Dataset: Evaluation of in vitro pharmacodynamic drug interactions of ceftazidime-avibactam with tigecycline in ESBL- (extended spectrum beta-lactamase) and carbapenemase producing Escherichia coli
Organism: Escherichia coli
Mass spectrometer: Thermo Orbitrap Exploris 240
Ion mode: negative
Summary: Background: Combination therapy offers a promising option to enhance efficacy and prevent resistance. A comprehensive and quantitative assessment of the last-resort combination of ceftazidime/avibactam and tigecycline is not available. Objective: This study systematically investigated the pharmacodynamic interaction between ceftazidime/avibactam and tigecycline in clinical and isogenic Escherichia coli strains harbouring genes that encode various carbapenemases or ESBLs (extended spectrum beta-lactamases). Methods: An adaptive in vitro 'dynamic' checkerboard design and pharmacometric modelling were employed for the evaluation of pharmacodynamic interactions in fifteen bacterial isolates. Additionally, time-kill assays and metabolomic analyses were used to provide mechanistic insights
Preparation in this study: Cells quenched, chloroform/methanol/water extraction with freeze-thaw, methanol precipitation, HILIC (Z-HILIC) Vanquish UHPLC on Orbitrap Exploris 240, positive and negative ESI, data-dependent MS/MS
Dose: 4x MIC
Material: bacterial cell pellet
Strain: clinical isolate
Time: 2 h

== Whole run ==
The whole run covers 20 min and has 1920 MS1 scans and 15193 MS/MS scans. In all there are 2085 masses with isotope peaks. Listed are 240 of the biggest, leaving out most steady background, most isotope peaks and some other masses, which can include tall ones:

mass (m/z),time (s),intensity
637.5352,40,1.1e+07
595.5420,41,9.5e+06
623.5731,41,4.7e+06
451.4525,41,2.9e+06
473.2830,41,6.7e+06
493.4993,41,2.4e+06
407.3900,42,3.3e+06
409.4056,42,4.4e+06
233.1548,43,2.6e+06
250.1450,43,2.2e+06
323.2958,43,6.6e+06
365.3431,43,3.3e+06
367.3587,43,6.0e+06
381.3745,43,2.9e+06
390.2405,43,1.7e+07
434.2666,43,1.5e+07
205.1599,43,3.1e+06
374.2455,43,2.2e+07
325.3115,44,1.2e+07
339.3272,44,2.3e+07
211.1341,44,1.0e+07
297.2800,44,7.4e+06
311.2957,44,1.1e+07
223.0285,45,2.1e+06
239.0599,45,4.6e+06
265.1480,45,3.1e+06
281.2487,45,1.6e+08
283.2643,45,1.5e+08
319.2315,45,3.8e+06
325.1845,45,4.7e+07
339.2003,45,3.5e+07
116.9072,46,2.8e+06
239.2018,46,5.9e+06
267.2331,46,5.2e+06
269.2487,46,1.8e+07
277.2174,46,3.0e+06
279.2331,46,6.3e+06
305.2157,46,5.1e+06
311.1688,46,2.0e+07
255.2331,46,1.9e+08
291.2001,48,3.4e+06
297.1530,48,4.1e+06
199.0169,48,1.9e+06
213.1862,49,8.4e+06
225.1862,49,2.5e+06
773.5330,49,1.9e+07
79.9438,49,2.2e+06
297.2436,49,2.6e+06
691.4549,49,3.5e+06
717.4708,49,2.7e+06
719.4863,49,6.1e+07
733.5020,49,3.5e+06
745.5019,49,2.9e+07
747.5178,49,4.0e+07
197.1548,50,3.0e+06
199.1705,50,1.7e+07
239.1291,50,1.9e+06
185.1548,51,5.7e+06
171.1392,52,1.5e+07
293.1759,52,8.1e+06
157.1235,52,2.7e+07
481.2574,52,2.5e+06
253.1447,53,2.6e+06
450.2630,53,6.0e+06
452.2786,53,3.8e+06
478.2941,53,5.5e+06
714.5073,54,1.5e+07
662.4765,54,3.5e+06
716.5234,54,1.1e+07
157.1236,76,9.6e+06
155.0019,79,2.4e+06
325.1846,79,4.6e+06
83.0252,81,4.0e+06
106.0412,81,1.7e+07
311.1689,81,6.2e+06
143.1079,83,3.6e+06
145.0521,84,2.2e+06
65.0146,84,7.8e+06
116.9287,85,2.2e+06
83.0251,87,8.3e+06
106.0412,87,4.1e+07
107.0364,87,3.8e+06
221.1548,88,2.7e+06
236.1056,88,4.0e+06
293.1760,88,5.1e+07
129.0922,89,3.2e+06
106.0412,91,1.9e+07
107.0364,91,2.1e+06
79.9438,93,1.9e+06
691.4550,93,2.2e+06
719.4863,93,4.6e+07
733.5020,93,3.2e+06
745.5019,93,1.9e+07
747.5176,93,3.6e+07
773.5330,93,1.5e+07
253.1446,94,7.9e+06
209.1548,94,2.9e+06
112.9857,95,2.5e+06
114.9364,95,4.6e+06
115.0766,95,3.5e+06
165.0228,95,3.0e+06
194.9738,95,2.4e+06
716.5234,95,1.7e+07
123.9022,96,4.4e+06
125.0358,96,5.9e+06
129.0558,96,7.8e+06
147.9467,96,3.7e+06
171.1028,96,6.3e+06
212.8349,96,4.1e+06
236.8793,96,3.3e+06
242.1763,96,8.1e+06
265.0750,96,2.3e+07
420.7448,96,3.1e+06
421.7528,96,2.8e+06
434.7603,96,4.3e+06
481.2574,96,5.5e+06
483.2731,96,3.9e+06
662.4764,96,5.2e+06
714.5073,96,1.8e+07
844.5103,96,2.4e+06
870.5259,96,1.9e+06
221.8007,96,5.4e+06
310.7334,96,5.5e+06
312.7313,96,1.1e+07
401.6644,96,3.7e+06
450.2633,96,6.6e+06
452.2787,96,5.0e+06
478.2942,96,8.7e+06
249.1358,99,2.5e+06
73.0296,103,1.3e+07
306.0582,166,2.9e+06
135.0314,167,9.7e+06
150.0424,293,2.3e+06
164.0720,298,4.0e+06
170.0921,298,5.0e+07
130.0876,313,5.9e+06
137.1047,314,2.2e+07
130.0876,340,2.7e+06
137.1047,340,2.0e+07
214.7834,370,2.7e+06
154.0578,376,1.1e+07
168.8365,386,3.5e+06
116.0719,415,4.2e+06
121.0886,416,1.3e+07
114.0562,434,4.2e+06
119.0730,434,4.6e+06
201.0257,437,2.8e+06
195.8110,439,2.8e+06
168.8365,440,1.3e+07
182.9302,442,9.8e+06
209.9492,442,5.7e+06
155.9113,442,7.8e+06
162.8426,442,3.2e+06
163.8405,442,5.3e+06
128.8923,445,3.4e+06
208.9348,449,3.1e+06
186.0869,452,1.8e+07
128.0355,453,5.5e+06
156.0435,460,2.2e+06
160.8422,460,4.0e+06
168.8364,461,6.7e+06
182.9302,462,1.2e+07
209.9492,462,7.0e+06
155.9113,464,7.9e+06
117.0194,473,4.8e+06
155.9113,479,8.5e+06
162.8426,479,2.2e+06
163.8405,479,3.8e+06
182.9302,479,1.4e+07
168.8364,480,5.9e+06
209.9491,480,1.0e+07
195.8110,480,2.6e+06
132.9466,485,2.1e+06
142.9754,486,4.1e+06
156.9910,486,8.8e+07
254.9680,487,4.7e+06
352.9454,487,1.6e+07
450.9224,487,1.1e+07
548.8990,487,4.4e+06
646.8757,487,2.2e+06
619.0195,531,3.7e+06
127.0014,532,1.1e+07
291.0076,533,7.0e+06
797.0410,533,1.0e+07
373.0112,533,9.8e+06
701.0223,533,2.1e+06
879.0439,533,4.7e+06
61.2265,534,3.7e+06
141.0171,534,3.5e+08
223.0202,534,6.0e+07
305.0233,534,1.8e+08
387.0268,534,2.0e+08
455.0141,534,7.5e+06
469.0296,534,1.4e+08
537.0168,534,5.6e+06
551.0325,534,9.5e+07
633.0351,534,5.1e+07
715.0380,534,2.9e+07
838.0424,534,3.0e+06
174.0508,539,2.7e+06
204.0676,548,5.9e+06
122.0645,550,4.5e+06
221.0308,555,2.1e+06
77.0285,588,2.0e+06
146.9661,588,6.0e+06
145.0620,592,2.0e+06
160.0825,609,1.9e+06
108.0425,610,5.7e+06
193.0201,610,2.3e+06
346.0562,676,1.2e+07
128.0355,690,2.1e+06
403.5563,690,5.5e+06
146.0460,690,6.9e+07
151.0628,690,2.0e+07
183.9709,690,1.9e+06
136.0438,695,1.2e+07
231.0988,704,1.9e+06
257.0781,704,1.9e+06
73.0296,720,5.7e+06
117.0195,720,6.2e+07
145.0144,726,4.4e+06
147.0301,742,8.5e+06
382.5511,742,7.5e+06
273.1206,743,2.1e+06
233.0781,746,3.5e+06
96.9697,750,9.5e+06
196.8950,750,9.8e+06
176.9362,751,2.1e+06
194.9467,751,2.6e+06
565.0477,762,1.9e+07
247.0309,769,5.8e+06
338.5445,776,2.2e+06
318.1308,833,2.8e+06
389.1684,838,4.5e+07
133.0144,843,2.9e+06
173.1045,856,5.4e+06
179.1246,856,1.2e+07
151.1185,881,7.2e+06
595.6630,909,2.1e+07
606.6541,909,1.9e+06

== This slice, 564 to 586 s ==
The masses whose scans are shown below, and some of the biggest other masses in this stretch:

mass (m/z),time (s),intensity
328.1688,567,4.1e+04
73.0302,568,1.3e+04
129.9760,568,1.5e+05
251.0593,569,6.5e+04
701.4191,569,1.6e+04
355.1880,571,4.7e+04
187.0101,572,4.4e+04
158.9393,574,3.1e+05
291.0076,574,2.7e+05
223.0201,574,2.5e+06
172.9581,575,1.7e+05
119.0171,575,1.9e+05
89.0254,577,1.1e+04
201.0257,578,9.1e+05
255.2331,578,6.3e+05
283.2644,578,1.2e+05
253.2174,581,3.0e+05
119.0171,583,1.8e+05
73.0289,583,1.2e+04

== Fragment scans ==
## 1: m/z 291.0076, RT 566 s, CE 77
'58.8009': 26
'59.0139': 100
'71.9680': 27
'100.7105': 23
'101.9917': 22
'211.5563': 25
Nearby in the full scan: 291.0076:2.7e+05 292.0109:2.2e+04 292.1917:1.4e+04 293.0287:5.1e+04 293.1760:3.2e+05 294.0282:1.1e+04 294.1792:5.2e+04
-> C7H14Cl2N2O4P-; most likely C7H15Cl2N2O4P as [M-H]-. No structure assigned. Some main peaks are unassigned, so the spectrum may be mixed.

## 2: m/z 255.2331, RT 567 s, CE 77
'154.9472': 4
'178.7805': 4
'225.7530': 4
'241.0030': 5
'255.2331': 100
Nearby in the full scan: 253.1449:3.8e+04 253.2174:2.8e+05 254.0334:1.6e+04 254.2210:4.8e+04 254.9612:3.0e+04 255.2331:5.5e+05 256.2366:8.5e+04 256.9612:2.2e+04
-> The ion is C16H31O2-.

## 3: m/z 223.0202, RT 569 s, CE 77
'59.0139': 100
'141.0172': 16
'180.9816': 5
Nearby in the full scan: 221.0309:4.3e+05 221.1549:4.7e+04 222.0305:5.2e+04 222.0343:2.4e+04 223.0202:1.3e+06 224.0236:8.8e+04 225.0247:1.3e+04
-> Reads as salt cluster ion (C6H9O6Na2-). (p = 0.97)

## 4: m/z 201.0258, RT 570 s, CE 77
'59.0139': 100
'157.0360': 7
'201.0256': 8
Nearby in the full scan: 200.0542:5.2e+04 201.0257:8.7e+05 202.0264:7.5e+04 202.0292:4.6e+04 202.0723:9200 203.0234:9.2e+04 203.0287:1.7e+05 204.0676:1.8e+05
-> Tentative formulas, best first: C5H13O4S2- 0.15.

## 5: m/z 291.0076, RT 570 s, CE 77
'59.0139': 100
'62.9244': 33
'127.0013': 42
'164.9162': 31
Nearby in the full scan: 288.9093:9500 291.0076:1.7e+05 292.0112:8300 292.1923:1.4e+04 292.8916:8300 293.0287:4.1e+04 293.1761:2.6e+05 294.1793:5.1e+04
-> Best ion formula, uncertain: C7H14Cl2N2O4P-.

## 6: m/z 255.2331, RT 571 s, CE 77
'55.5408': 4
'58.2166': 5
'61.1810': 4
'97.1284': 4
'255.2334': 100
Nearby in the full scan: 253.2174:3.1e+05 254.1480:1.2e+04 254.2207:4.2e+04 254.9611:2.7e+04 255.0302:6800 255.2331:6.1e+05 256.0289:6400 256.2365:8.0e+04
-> Best ion formula, uncertain: C16H31O2-. This scan alone may not settle the call.

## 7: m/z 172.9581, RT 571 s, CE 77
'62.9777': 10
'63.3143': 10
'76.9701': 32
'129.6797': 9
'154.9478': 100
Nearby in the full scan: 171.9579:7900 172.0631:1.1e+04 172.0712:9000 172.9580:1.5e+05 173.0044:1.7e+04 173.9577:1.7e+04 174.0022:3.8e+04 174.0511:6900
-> Best ion formula, uncertain: C2H5O5S2-. This scan alone may not settle the call. (p = 0.84).
Peak assignments:
- 76.9701: CHO2S-
- 154.9478: C2H3O4S2-

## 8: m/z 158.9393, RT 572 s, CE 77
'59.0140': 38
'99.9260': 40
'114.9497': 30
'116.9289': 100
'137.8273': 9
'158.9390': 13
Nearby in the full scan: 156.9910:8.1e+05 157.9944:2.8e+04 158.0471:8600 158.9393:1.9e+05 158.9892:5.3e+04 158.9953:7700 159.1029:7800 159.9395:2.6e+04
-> Reads as inorganic or metal-containing ion. (p = 0.80)

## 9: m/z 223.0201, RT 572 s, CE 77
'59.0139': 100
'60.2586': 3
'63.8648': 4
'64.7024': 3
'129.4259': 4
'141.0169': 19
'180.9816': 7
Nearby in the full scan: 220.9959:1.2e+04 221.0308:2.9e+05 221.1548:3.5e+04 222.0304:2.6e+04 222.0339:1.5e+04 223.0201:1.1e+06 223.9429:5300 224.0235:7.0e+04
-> Reads as salt cluster ion (C6H9O6Na2-). (p = 0.97)

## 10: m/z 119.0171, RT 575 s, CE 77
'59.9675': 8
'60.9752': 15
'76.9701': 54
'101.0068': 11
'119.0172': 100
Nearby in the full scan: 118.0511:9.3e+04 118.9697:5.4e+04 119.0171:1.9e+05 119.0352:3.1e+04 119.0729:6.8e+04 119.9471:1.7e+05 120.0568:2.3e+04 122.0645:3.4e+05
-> Best ion formula, uncertain: C4H7O2S-. (p = 0.51). Likely class: Sulfonyls.
Peak assignments:
- 60.9752: CHOS-
- 76.9701: CHO2S-
- 101.0068: C4H5OS-
- 119.0172: C4H7O2S- (precursor)

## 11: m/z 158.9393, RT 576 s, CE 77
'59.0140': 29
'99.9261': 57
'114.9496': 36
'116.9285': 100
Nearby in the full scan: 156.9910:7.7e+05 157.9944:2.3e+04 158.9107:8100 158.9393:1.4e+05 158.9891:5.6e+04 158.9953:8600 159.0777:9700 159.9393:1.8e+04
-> Reads as inorganic or metal-containing ion. (p = 0.80)

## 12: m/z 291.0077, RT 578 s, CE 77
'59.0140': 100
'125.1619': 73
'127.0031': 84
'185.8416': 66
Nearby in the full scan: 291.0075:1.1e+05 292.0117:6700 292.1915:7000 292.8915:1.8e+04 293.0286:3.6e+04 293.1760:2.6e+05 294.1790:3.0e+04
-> Best ion formula, uncertain: C7H14Cl2N2O4P-.

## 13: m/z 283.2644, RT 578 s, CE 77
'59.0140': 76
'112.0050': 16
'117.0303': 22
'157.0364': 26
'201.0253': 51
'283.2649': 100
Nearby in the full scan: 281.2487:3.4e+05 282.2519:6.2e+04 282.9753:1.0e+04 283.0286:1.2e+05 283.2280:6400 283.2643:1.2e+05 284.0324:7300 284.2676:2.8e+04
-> C18H35O2-; most likely C18H36O2 as [M-H]-. No structure assigned. The spectrum may be mixed.

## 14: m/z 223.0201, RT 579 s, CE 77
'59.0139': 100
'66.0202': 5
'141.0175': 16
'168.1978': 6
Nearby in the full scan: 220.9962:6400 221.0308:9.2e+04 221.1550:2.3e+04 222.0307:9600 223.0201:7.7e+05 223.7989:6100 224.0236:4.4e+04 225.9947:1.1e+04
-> Reads as salt cluster ion (C6H9O6Na2-). (p = 0.97)

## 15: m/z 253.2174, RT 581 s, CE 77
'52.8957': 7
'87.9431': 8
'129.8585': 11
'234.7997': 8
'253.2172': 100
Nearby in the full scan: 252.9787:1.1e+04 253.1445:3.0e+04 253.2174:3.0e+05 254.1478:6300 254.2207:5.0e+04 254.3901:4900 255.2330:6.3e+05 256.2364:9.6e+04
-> The ion is C16H29O2-.

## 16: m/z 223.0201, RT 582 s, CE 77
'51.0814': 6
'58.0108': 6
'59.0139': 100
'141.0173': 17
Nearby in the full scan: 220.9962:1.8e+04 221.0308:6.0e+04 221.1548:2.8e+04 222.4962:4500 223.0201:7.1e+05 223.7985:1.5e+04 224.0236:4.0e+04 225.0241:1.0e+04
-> Reads as salt cluster ion (C6H9O6Na2-). This scan alone may not settle the call. (p = 0.95)

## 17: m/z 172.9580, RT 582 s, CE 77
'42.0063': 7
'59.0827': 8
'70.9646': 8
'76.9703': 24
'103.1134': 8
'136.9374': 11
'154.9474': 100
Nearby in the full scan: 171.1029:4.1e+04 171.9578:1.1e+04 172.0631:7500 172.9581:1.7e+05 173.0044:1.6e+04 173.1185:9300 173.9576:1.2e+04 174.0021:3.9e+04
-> Best ion formula, uncertain: C2H5O5S2-. This scan alone may not settle the call. (p = 0.81).
Peak assignments:
- 76.9703: CHO2S-
- 136.9374: C2HO3S2-
- 154.9474: C2H3O4S2-

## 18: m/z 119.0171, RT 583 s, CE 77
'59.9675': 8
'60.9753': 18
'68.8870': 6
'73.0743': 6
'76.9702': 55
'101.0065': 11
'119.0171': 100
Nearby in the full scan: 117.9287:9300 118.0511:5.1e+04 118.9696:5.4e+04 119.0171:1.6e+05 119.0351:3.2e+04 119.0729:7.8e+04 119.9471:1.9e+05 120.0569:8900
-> Best ion formula, uncertain: C4H7O2S-. (p = 0.51) Likely class: Sulfonyls. The spectrum may be mixed.
Peak assignments:
- 60.9753: CHOS-
- 76.9702: CHO2S-
- 101.0065: C4H5OS-
- 119.0171: C4H7O2S- (precursor)

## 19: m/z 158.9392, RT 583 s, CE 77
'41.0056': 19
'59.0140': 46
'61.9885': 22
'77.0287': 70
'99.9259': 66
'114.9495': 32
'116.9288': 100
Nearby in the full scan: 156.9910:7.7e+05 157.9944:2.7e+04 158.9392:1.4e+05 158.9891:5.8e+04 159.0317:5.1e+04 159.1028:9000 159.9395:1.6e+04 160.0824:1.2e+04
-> Reads as inorganic or metal-containing ion. (p = 0.80)

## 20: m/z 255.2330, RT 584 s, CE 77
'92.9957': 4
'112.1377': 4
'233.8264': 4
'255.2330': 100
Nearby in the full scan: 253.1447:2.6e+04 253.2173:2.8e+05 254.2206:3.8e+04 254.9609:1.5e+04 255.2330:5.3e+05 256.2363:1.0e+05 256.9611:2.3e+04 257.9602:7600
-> Best ion formula, uncertain: C16H31O2-.

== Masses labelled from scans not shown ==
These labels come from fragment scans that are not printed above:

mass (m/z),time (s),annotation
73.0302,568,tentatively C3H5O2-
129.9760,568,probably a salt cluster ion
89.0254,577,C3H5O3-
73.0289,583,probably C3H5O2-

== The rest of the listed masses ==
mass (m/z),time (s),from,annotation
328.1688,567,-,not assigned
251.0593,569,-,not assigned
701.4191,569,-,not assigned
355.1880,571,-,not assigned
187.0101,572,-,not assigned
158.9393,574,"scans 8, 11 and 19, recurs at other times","probably an inorganic or metal-containing ion (perhaps background, or a peak's tail)"
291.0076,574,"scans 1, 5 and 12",probably C7H15Cl2N2O4P [M-H]- (the spectrum may be mixed)
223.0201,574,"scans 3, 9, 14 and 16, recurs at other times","probably a salt cluster ion (perhaps background, or a peak's tail)"
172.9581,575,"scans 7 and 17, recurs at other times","tentatively C2H5O5S2- (perhaps background, or a peak's tail)"
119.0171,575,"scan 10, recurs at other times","tentatively C4H7O2S- (perhaps background, or a peak's tail)"
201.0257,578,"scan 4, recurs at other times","not assigned (perhaps background, or a peak's tail)"
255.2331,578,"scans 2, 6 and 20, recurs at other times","probably C16H31O2- (perhaps background, or a peak's tail)"
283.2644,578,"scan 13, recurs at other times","probably C18H36O2 [M-H]- (the spectrum may be mixed) (perhaps background, or a peak's tail)"
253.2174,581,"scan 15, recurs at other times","probably C16H29O2- (perhaps background, or a peak's tail)"
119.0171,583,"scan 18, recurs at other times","tentatively C4H7O2S- (the spectrum may be mixed) (perhaps background, or a peak's tail)"